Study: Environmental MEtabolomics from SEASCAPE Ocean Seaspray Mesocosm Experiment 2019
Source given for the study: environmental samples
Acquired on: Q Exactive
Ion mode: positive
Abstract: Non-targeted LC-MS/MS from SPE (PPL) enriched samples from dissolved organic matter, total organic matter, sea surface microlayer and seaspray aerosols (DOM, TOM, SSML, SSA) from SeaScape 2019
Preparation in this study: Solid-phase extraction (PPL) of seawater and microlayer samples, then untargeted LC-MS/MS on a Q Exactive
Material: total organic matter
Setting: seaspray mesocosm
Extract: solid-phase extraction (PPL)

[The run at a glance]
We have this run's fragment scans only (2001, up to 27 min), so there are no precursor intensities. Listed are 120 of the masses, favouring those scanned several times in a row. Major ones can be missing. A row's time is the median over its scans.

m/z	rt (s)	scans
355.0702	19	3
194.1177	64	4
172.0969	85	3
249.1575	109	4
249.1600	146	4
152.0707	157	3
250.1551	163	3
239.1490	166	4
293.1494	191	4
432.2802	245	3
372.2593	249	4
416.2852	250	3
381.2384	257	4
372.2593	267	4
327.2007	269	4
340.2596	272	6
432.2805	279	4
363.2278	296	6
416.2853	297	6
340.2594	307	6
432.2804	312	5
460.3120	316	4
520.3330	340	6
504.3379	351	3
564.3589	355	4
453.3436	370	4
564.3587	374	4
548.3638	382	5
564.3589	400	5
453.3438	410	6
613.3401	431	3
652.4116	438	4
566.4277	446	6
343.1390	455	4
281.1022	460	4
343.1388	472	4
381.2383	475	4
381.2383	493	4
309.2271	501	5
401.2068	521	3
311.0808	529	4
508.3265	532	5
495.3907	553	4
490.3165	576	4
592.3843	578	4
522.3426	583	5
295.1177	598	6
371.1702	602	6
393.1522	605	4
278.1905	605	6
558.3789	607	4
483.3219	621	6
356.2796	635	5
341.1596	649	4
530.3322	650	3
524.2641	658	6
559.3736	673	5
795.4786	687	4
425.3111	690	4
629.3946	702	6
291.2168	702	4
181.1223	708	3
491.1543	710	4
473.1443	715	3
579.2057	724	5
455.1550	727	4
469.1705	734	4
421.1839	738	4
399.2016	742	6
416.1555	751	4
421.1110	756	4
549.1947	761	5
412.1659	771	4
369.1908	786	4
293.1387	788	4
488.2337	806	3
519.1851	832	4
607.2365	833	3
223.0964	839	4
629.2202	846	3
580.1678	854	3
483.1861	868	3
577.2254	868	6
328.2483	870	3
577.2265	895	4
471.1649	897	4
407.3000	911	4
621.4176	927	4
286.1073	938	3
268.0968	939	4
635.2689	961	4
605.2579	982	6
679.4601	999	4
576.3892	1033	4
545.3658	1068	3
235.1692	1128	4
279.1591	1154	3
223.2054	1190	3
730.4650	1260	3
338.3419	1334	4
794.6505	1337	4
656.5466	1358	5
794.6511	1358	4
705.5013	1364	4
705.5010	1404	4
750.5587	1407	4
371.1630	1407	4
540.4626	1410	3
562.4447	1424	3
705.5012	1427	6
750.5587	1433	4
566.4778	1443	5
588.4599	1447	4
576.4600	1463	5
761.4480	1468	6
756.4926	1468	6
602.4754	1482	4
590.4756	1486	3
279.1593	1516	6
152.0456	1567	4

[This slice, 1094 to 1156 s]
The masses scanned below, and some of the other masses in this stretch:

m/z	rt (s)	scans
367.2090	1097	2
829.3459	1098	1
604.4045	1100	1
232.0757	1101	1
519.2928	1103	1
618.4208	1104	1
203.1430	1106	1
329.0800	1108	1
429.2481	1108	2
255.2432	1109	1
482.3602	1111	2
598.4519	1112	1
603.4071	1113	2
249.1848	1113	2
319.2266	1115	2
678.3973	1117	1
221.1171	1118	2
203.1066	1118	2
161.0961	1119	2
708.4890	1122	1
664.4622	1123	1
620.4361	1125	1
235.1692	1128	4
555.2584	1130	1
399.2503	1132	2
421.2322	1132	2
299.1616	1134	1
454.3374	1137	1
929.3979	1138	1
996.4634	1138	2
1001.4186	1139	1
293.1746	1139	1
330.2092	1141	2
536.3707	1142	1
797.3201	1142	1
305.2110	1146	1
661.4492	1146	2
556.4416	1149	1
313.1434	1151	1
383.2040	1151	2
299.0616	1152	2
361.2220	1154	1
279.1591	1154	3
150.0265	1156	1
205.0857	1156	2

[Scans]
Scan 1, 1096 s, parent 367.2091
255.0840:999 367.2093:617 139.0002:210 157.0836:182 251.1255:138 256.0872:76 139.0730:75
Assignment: Ion C18H32NaO6+, likely [M+Na]+ of C18H32O6; structure open. (p = 1.00). Class: Fatty Acyls.
Peak assignments: 139.0002 C4H4NaO4+; 139.0730 C6H12NaO2+; 157.0836 C6H14NaO3+; 251.1255 C12H20NaO4+ (C6H12O2 lost); 255.0840 C10H16NaO6+ (C8H16 lost); 367.2093 precursor

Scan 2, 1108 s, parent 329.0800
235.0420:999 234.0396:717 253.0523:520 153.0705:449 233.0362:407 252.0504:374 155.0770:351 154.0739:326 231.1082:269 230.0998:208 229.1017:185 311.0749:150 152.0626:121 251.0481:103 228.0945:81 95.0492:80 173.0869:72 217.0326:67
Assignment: By mass alone: 95.0492 C6H7O+. Ranked ion formulas (unconfirmed): C13H17N2O6S+, score 0.15.

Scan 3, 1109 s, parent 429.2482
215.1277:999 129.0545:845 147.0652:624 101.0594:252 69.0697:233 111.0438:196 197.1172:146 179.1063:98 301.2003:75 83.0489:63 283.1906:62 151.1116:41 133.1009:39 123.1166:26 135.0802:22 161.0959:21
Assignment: Ion formula C22H37O8+; adduct and structure open. (p = 0.99).
Peak assignments: 69.0697 C5H9+; 83.0489 C5H7O+; 101.0594 C5H9O2+; 111.0438 C6H7O2+; 129.0545 C6H9O3+; 147.0652 C6H11O4+; 151.1116 C10H15O+; 179.1063 C11H15O2+; 197.1172 C11H17O3+; 215.1277 C11H19O4+; 283.1906 C16H27O4+ (C6H10O4 lost); 301.2003 C16H29O5+ (C6H8O3 lost)

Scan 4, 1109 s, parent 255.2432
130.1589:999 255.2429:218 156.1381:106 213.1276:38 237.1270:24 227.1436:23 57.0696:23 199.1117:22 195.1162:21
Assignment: Ion C15H31N2O+, likely [M+H]+ of C15H30N2O; structure open. A better scan would help confirm this. (p = 0.88).
Peak assignments: 130.1589 C8H20N+ (C7H11NO lost); 156.1381 C9H18NO+ (C6H13N lost); 255.2429 precursor
Candidates for C15H30N2O [M+H]+, with the chance of each: 1,1-dibutyl-3-cyclohexylurea, CCCCN(CCCC)C(=O)NC1CCCCC1 7%; 3-cyclohexyl-1,1-bis(2-methylpropyl)urea, CC(C)CN(CC(C)C)C(=O)NC1CCCCC1 4%; 1-cyclohexyl-3-octylurea, CCCCCCCCNC(=O)NC1CCCCC1 3%; none of these 86%

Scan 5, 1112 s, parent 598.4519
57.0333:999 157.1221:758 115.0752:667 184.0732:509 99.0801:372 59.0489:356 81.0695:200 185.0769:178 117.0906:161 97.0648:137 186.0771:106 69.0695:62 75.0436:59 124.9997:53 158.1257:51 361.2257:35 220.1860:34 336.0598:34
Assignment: By mass alone: 157.1221 C9H17O2+, 117.0906 C6H13O2+, 115.0752 C6H11O2+, 99.0801 C6H11O+, 97.0648 C6H9O+, 81.0695 C6H9+, 75.0436 C3H7O2+, 69.0695 C5H9+, 59.0489 C3H7O+, 57.0333 C3H5O+.

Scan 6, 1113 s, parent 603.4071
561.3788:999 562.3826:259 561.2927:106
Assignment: Ion formula C30H60NaO10+; adduct and structure open. Another ion of the same compound would help confirm this.

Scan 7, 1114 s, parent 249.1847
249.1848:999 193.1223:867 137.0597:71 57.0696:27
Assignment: Likely 3',5'-Bis(tert-butyl)-4'-hydroxyacetophenone, CC(=O)c1cc(C(C)(C)C)c(O)c(C(C)(C)C)c1 (C16H24O2, [M+H]+). (p = 0.85).
Peak assignments: 137.0597 C8H9O2+ (C8H16 lost); 193.1223 C12H17O2+ (piece *c1cc(C(C)=O)cc(C(C)(C)C)c1O); 249.1848 precursor
Candidates for C16H24O2 [M+H]+, with the chance of each: 3',5'-Bis(tert-butyl)-4'-hydroxyacetophenone, CC(=O)c1cc(C(C)(C)C)c(O)c(C(C)(C)C)c1 85%; 1-(3,5-dibutyl-4-hydroxyphenyl)ethanone, CCCCc1cc(C(C)=O)cc(CCCC)c1O 4%; none of these 11%

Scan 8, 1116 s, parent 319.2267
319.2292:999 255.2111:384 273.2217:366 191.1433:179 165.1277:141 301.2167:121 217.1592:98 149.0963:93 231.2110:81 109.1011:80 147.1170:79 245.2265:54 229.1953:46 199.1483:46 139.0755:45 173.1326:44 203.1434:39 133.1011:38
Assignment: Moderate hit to Steviol, C=C1CC23CCC4C(C)(C(=O)O)CCCC4(C)C2CCC1(O)C3; C20H30O3 as [M+H]+. The formula is firmer than the structure. Belongs to Lipids and lipid-like molecules > Prenol lipids.
Peak assignments: 109.1011 C8H13+; 133.1011 C10H13+ (C10H18O3 lost); 147.1170 C11H15+ (C9H16O3 lost); 165.1277 C11H17O+ (C9H14O2 lost); 173.1326 C13H17+ (C7H14O3 lost); 191.1433 C13H19O+ (C7H12O2 lost); 199.1483 C15H19+ (C5H12O3 lost); 203.1434 C14H19O+ (C6H12O2 lost); 229.1953 C17H25+ (C3H6O3 lost); 231.2110 C17H27+ (C3H4O3 lost); 255.2111 C19H27+ (CH2O2 + H2O lost); 273.2217 C19H29O+ (CH2O2 lost); 301.2167 C20H29O2+ (H2O lost); 319.2292 precursor

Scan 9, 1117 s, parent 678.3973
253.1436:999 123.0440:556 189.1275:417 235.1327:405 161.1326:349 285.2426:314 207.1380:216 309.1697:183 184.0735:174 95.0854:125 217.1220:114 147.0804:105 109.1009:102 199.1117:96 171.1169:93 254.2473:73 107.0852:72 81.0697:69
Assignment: Ranked ion formulas (unconfirmed): C33H61NO11P+, score 0.52. Under C33H61NO11P+: assigned ions: 309.1697 C17H25O5+, 285.2426 C17H33O3+, 254.2473 C16H32NO+, 253.1436 C14H21O4+, 235.1327 C14H19O3+, 217.1220 C14H17O2+, 207.1380 C13H19O2+, 199.1117 C14H15O+, 189.1275 C13H17O+, 184.0735 C5H15NO4P+, 171.1169 C13H15+, 161.1326 C12H17+, 147.0804 C10H11O+, 123.0440 C7H7O2+, 109.1009 C8H13+, 107.0852 C8H11+, 95.0854 C7H11+, 81.0697 C6H9+.

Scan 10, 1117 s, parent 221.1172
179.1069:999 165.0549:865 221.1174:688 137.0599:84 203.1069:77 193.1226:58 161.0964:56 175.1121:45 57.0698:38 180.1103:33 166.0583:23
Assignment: Ion formula C13H17O3+; adduct and structure open. (p = 1.00).
Peak assignments: 137.0599 C8H9O2+ (C5H8O lost); 161.0964 C11H13O+ (C2H4O2 lost); 165.0549 C9H9O3+ (C4H8 lost); 175.1121 C12H15O+ (CH2O2 lost); 179.1069 C11H15O2+ (C2H2O lost); 193.1226 C12H17O2+ (CO lost); 203.1069 C13H15O2+ (H2O lost); 221.1174 precursor

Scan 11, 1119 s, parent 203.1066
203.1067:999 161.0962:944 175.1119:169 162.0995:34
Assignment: Ion formula C13H15O2+; adduct and structure open. (p = 1.00).
Peak assignments: 161.0962 C11H13O+ (C2H2O lost); 175.1119 C12H15O+ (CO lost); 203.1067 precursor

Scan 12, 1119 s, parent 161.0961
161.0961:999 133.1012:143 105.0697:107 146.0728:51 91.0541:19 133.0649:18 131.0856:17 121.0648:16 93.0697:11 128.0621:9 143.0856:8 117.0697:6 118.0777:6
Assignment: Ion formula C11H13O+; adduct and structure open. (p = 1.00).
Peak assignments: 91.0541 C7H7+ (C4H6O lost); 93.0697 C7H9+ (C4H4O lost); 105.0697 C8H9+ (C3H4O lost); 117.0697 C9H9+ (C2H4O lost); 121.0648 C8H9O+ (C3H4 lost); 131.0856 C10H11+ (CH2O lost); 133.0649 C9H9O+ (C2H4 lost); 133.1012 C10H13+ (CO lost); 143.0856 C11H11+ (H2O lost); 146.0728 C10H10O+•; 161.0961 precursor

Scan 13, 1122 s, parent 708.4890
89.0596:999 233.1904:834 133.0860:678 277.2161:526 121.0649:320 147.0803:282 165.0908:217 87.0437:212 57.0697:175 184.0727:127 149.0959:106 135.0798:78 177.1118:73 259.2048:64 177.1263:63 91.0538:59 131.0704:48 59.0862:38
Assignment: [M+NH4]+ of C36H66O12; best candidate, uncertain: Octoxynol-11, CC(C)(C)CC(C)(C)c1ccc(OCCOCCOCCOCCOCCOCCOCCOCCOCCOCCOCCO)cc1. (p = 0.55).
Peak assignments: 57.0697 C4H9+; 87.0437 C4H7O2+; 89.0596 C4H9O2+; 91.0538 C7H7+; 121.0649 C8H9O+; 131.0704 C6H11O3+; 133.0860 C6H13O3+; 135.0798 C9H11O+; 147.0803 C10H11O+; 149.0959 C10H13O+; 165.0908 C10H13O2+; 177.1118 C8H17O4+; 233.1904 C16H25O+; 259.2048 C18H27O+; 277.2161 C18H29O2+
Candidates for C36H66O12 [M+NH4]+, with the chance of each: Octoxynol-11, CC(C)(C)CC(C)(C)c1ccc(OCCOCCOCCOCCOCCOCCOCCOCCOCCOCCOCCO)cc1 55%; CCCCCCCCc1ccc(OCCOCCOCCOCCOCCOCCOCCOCCOCCOCCOCCO)cc1 8%; none of these 37%

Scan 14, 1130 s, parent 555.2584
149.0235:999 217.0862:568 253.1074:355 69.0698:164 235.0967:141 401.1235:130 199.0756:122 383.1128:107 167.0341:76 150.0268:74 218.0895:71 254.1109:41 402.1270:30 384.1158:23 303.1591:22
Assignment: Best ion formula, uncertain: C31H39O9+. Another ion of the same compound would help confirm this. (p = 0.58).
Peak assignments: 69.0698 C5H9+; 149.0235 C8H5O3+; 167.0341 C8H7O4+; 199.0756 C13H11O2+; 217.0862 C13H13O3+; 235.0967 C13H15O4+; 253.1074 C13H17O5+; 383.1128 C21H19O7+ (C10H20O2 lost); 401.1235 C21H21O8+ (C10H18O lost)

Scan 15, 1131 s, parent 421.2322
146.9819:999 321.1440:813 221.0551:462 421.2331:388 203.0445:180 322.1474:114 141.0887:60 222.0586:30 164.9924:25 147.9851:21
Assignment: Ion C18H39NaO7P+, likely [M+Na]+ of C18H39O7P; structure open. (p = 1.00). Class: Organic phosphoric acids and derivatives.
Peak assignments: 141.0887 C6H14NaO2+; 146.9819 C2H5NaO4P+; 203.0445 C6H13NaO4P+; 221.0551 C6H15NaO5P+; 321.1440 C12H27NaO6P+ (C6H12O lost); 421.2331 precursor
Candidates for C18H39O7P [M+Na]+, with the chance of each: Tri(butoxyethyl)phosphate, CCCCOCCOP(=O)(OCCOCCCC)OCCOCCCC 17%; none of these 83%

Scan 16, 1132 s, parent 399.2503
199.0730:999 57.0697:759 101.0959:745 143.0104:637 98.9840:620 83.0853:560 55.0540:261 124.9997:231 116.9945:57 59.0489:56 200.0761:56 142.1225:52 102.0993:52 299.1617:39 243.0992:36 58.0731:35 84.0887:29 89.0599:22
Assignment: Appears at about the same time as scan 15, and the two masses fit one molecule, C18H39O7P, as [M+Na]+ there and [M+H]+ here. Tri(butoxyethyl)phosphate, C18H39O7P, [M+H]+, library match (level 2). SMILES P(=O)(OCCOCCCC)(OCCOCCCC)OCCOCCCC. Belongs to Organic acids and derivatives / Organic phosphoric acids and derivatives.
Peak assignments: 55.0540 C4H7+; 57.0697 C4H9+; 59.0489 C3H7O+; 83.0853 C6H11+; 89.0599 C4H9O2+; 98.9840 H4O4P+; 101.0959 C6H13O+; 124.9997 C2H6O4P+; 143.0104 C2H8O5P+; 199.0730 C6H16O5P+; 243.0992 C8H20O6P+ (C10H20O lost); 299.1617 C12H28O6P+ (C6H12O lost)

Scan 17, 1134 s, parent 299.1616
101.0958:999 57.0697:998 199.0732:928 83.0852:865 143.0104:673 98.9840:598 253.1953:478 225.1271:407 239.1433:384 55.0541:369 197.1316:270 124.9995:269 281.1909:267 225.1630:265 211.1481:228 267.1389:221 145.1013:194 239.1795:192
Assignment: [M+H]+ of C12H27O6P; best candidate, uncertain: Bis(2-butoxyethyl) hydrogen phosphate, CCCCOCCOP(=O)(O)OCCOCCCC. (p = 0.68). Class: Organic phosphoric acids and derivatives.
Peak assignments: 55.0541 C4H7+; 57.0697 C4H9+; 83.0852 C6H11+; 98.9840 H4O4P+; 101.0958 C6H13O+ (C6H15O5P lost); 124.9995 C2H6O4P+ (C10H22O2 lost); 143.0104 C2H8O5P+ (C10H20O lost); 145.1013 C11H13+; 199.0732 C6H16O5P+ (C6H12O lost)
Candidates for C12H27O6P [M+H]+, with the chance of each: Bis(2-butoxyethyl) hydrogen phosphate, CCCCOCCOP(=O)(O)OCCOCCCC 68%; none of these 32%

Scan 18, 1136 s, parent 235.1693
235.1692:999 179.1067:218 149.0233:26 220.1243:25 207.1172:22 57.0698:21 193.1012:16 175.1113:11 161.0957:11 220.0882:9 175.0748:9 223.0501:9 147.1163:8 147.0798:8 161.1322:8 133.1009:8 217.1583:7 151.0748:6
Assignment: Ion C15H23O2+, likely [M+H]+ of C15H22O2; structure open. (p = 0.95).
Peak assignments: 57.0698 C4H9+ (C11H14O2 lost); 161.0957 C11H13O+ (C4H10O lost); 175.1113 C12H15O+ (C3H8O lost); 179.1067 C11H15O2+ (C4H8 lost); 235.1692 precursor

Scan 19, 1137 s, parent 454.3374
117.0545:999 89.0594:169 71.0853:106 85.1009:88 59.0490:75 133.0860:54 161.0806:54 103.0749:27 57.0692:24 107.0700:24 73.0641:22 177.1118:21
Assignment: Ion C22H48NO8+, likely [M+NH4]+ of C22H44O8; structure open. (p = 0.96). Class: Carboxylic acids and derivatives.
Peak assignments: 59.0490 C3H7O+; 71.0853 C5H11+; 85.1009 C6H13+; 89.0594 C4H9O2+; 117.0545 C5H9O3+; 133.0860 C6H13O3+; 161.0806 C7H13O4+
Candidates for C22H44O8 [M+NH4]+, with the chance of each: CCCCCCCCCOCCOCCOCCOCCOCCOCC(=O)OC (in silico) 22%; none of these 78%

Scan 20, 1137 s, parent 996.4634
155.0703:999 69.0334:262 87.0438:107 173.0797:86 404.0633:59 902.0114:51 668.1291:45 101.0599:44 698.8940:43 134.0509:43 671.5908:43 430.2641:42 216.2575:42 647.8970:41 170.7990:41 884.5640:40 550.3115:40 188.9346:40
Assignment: By mass alone: 155.0703 C8H11O3+, 87.0438 C4H7O2+, 69.0334 C4H5O+.

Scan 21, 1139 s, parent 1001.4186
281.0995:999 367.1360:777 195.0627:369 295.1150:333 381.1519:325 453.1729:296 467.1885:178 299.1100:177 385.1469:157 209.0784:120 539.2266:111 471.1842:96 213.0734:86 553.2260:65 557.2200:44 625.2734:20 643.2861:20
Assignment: Best ion formula, uncertain: C45H70NaO23+. (p = 0.51).
Peak assignments: 195.0627 C8H12NaO4+; 209.0784 C9H14NaO4+; 213.0734 C8H14NaO5+; 281.0995 C12H18NaO6+; 295.1150 C13H20NaO6+; 299.1100 C12H20NaO7+; 367.1360 C16H24NaO8+; 381.1519 C17H26NaO8+; 385.1469 C16H26NaO9+; 453.1729 C20H30NaO10+; 467.1885 C21H32NaO10+; 471.1842 C20H32NaO11+; 557.2200 C24H38NaO13+

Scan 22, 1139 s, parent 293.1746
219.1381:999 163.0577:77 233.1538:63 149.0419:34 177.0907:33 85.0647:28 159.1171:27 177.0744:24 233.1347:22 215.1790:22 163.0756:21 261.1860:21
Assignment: Ion C17H25O4+, likely [M+H]+ of C17H24O4; structure open. (p = 0.88).
Peak assignments: 219.1381 C14H19O2+ (C3H6O2 lost); 233.1538 C15H21O2+ (C2H4O2 lost)

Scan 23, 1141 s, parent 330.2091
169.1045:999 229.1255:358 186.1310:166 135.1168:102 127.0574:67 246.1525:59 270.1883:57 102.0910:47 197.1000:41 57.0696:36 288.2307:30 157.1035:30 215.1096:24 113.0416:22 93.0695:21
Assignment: Ion C17H32NO3S+, likely [M+H]+ of C17H31NO3S; structure open. (p = 0.92). Class: Carboxylic acids and derivatives.
Peak assignments: 102.0910 C5H12NO+; 127.0574 C7H11S+; 135.1168 C10H15+ (C7H17NO3S lost); 169.1045 C10H17S+ (C7H15NO3 lost); 186.1310 C10H20NS+ (C7H12O3 lost); 197.1000 C11H17OS+ (C6H15NO2 lost); 229.1255 C12H21O2S+ (C5H11NO lost); 246.1525 C12H24NO2S+ (C5H8O lost); 270.1883 C15H28NOS+ (C2H4O2 lost)

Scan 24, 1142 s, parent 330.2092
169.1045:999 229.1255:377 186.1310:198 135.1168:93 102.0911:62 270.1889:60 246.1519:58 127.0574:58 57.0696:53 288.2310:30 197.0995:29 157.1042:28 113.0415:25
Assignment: Ion C17H32NO3S+, likely [M+H]+ of C17H31NO3S; structure open. (p = 0.92). Class: Carboxylic acids and derivatives.
Peak assignments: 57.0696 C4H9+; 102.0911 C5H12NO+; 127.0574 C7H11S+; 135.1168 C10H15+ (C7H17NO3S lost); 169.1045 C10H17S+ (C7H15NO3 lost); 186.1310 C10H20NS+ (C7H12O3 lost); 229.1255 C12H21O2S+ (C5H11NO lost); 246.1519 C12H24NO2S+ (C5H8O lost); 270.1889 C15H28NOS+ (C2H4O2 lost)

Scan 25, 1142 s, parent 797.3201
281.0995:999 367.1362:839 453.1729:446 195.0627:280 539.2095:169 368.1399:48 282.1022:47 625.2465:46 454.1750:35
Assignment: Ion C36H54NaO18+, likely [M+Na]+ of C36H54O18; structure open. (p = 0.90). Class: Carboxylic acids and derivatives.
Peak assignments: 195.0627 C8H12NaO4+; 281.0995 C12H18NaO6+; 367.1362 C16H24NaO8+; 453.1729 C20H30NaO10+; 539.2095 C24H36NaO12+; 625.2465 C28H42NaO14+ (C8H12O4 lost)
Candidates for C36H54O18 [M+Na]+, with the chance of each: CC1CC(=O)OC(C)CC(=O)OC(C)CC(=O)OC(C)CC(=O)OC(C)CC(=O)OC(C)CC(=O)OC(C)CC(=O)OC(C)CC(=O)OC(C)CC(=O)O1 (in silico) 18%; none of these 82%

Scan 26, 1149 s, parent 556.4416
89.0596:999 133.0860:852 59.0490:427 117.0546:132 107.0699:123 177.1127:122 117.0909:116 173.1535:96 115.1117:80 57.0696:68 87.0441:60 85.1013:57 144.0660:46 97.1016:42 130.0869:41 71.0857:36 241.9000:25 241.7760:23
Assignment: Ion C28H62NO9+, likely [M+NH4]+ of C28H58O9; structure open. (p = 0.90). Class: Organooxygen compounds.
Peak assignments: 57.0696 C4H9+; 59.0490 C3H7O+; 85.1013 C6H13+; 87.0441 C4H7O2+; 89.0596 C4H9O2+; 97.1016 C7H13+; 107.0699 C4H11O3+; 115.1117 C7H15O+; 117.0546 C5H9O3+; 117.0909 C6H13O2+; 133.0860 C6H13O3+; 173.1535 C10H21O2+; 177.1127 C8H17O4+
Candidates for C28H58O9 [M+NH4]+, with the chance of each: Octaethylene glycol monododecyl ether, CCCCCCCCCCCCOCCOCCOCCOCCOCCOCCOCCOCCO 49%; none of these 51%

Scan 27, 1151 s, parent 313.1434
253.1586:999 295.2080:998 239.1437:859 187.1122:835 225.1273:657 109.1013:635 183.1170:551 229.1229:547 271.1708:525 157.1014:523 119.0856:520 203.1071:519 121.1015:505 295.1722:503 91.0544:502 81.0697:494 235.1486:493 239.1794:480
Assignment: Ion formula C19H21O4+; adduct and structure open. (p = 0.93).
Peak assignments: 81.0697 C6H9+; 91.0544 C7H7+; 109.1013 C8H13+; 119.0856 C9H11+ (C10H10O4 lost); 121.1015 C9H13+ (C10H8O4 lost); 157.1014 C12H13+ (C7H8O4 lost); 183.1170 C14H15+ (C5H6O4 lost); 187.1122 C13H15O+ (C6H6O3 lost); 203.1071 C13H15O2+ (C6H6O2 lost); 225.1273 C16H17O+ (C3H4O3 lost); 229.1229 C15H17O2+ (C4H4O2 lost); 235.1486 C18H19+ (CH2O4 lost); 239.1437 C17H19O+ (C2H2O3 lost)

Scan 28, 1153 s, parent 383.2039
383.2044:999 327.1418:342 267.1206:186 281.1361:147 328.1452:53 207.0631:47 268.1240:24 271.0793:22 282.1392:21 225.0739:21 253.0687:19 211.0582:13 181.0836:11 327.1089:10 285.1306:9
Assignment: Likely Tributyl citrate, CCCCOC(=O)CC(O)(CC(=O)OCCCC)C(=O)OCCCC (C18H32O7, [M+Na]+). (p = 0.87). Class: Carboxylic acids and derivatives.
Peak assignments: 207.0631 C9H12NaO4+ (C9H20O3 lost); 225.0739 C9H14NaO5+ (C9H18O2 lost); 253.0687 C10H14NaO6+ (C8H18O lost); 267.1206 C12H20NaO5+ (C6H12O2 lost); 271.0793 C10H16NaO7+ (C8H16 lost); 281.1361 C13H22NaO5+ (C5H10O2 lost); 327.1418 C14H24NaO7+ (C4H8 lost); 383.2044 precursor
Candidates for C18H32O7 [M+Na]+, with the chance of each: Tributyl citrate, CCCCOC(=O)CC(O)(CC(=O)OCCCC)C(=O)OCCCC 87%; tris(2-methylpropyl) 2-hydroxypropane-1,2,3-tricarboxylate, CC(C)COC(=O)CC(O)(CC(=O)OCC(C)C)C(=O)OCC(C)C 6%; none of these 7%

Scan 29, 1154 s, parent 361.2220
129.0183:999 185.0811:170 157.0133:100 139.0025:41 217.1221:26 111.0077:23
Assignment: Comes out with scan 28, and together they fit one molecule, C18H32O7, as [M+Na]+ there and [M+H]+ here. Neutral formula C18H32O7 ([M+H]+); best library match Tributyl citrate, SMILES CCCCOC(=O)CC(O)(CC(=O)OCCCC)C(=O)OCCCC. Class: Organic acids and derivatives / Carboxylic acids and derivatives.
Peak assignments: 111.0077 C5H3O3+; 129.0183 C5H5O4+; 157.0133 C6H5O5+; 185.0811 C9H13O4+ (C9H20O3 lost)

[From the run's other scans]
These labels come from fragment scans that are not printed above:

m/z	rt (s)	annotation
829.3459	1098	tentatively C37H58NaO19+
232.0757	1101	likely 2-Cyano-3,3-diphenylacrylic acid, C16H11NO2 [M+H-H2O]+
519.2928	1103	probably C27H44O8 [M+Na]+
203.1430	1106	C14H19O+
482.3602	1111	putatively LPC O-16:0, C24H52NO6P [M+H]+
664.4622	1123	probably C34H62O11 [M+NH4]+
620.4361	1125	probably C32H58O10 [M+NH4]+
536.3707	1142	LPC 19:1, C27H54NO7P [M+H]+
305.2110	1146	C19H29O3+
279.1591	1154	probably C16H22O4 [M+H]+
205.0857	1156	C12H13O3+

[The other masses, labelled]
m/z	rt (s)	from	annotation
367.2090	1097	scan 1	probably C18H32O6 [M+Na]+
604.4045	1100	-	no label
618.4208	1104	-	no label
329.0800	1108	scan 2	no label
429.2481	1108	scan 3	C22H37O8+
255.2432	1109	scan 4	probably C15H30N2O [M+H]+
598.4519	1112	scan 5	no label
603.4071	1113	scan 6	probably C30H60NaO10+
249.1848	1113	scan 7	likely 3',5'-Bis(tert-butyl)-4'-hydroxyacetophenone, C16H24O2 [M+H]+, usually a lab contaminant
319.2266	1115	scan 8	tentatively Steviol or an isomer, C20H30O3 [M+H]+
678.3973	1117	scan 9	no label
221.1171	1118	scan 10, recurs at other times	C13H17O3+ (perhaps background, or a peak's tail)
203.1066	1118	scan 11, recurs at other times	C13H15O2+ (perhaps background, or a peak's tail)
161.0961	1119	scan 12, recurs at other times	C11H13O+ (perhaps background, or a peak's tail)
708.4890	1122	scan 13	tentatively Octoxynol-11, C36H66O12 [M+NH4]+, usually a lab contaminant
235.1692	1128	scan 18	probably C15H22O2 [M+H]+
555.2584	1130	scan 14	tentatively C31H39O9+
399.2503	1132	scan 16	putatively Tri(butoxyethyl)phosphate, C18H39O7P [M+H]+, usually a lab contaminant
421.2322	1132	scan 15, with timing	probably [M+Na]+ of the molecule that gives 399.2503 (putatively Tri(butoxyethyl)phosphate), usually a lab contaminant
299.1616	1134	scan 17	tentatively Bis(2-butoxyethyl) hydrogen phosphate, C12H27O6P [M+H]+, usually a lab contaminant
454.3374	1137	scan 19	probably C22H44O8 [M+NH4]+
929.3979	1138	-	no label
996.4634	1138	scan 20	no label
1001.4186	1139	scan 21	tentatively C45H70NaO23+
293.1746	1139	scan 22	probably C17H24O4 [M+H]+
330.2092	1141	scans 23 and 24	probably C17H31NO3S [M+H]+
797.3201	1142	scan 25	probably C36H54O18 [M+Na]+
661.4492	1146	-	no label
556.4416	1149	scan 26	probably C28H58O9 [M+NH4]+, in a PEG-type series, so probably a contaminant
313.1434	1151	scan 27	C19H21O4+
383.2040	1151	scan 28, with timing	probably [M+Na]+ of the molecule that gives 361.2220 (putatively Tributyl citrate), usually a lab contaminant
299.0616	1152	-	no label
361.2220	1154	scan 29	putatively Tributyl citrate, C18H32O7 [M+H]+, usually a lab contaminant
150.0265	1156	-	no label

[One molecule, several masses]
- At 1132 s, 2 masses probably come from one molecule, putatively Tri(butoxyethyl)phosphate (C18H39O7P), usually a lab contaminant: 399.2503 [M+H]+ and 421.2322 [M+Na]+.
- At 1154 s, 2 masses probably come from one molecule, putatively Tributyl citrate (C18H32O7), usually a lab contaminant: 361.2220 [M+H]+ and 383.2040 [M+Na]+.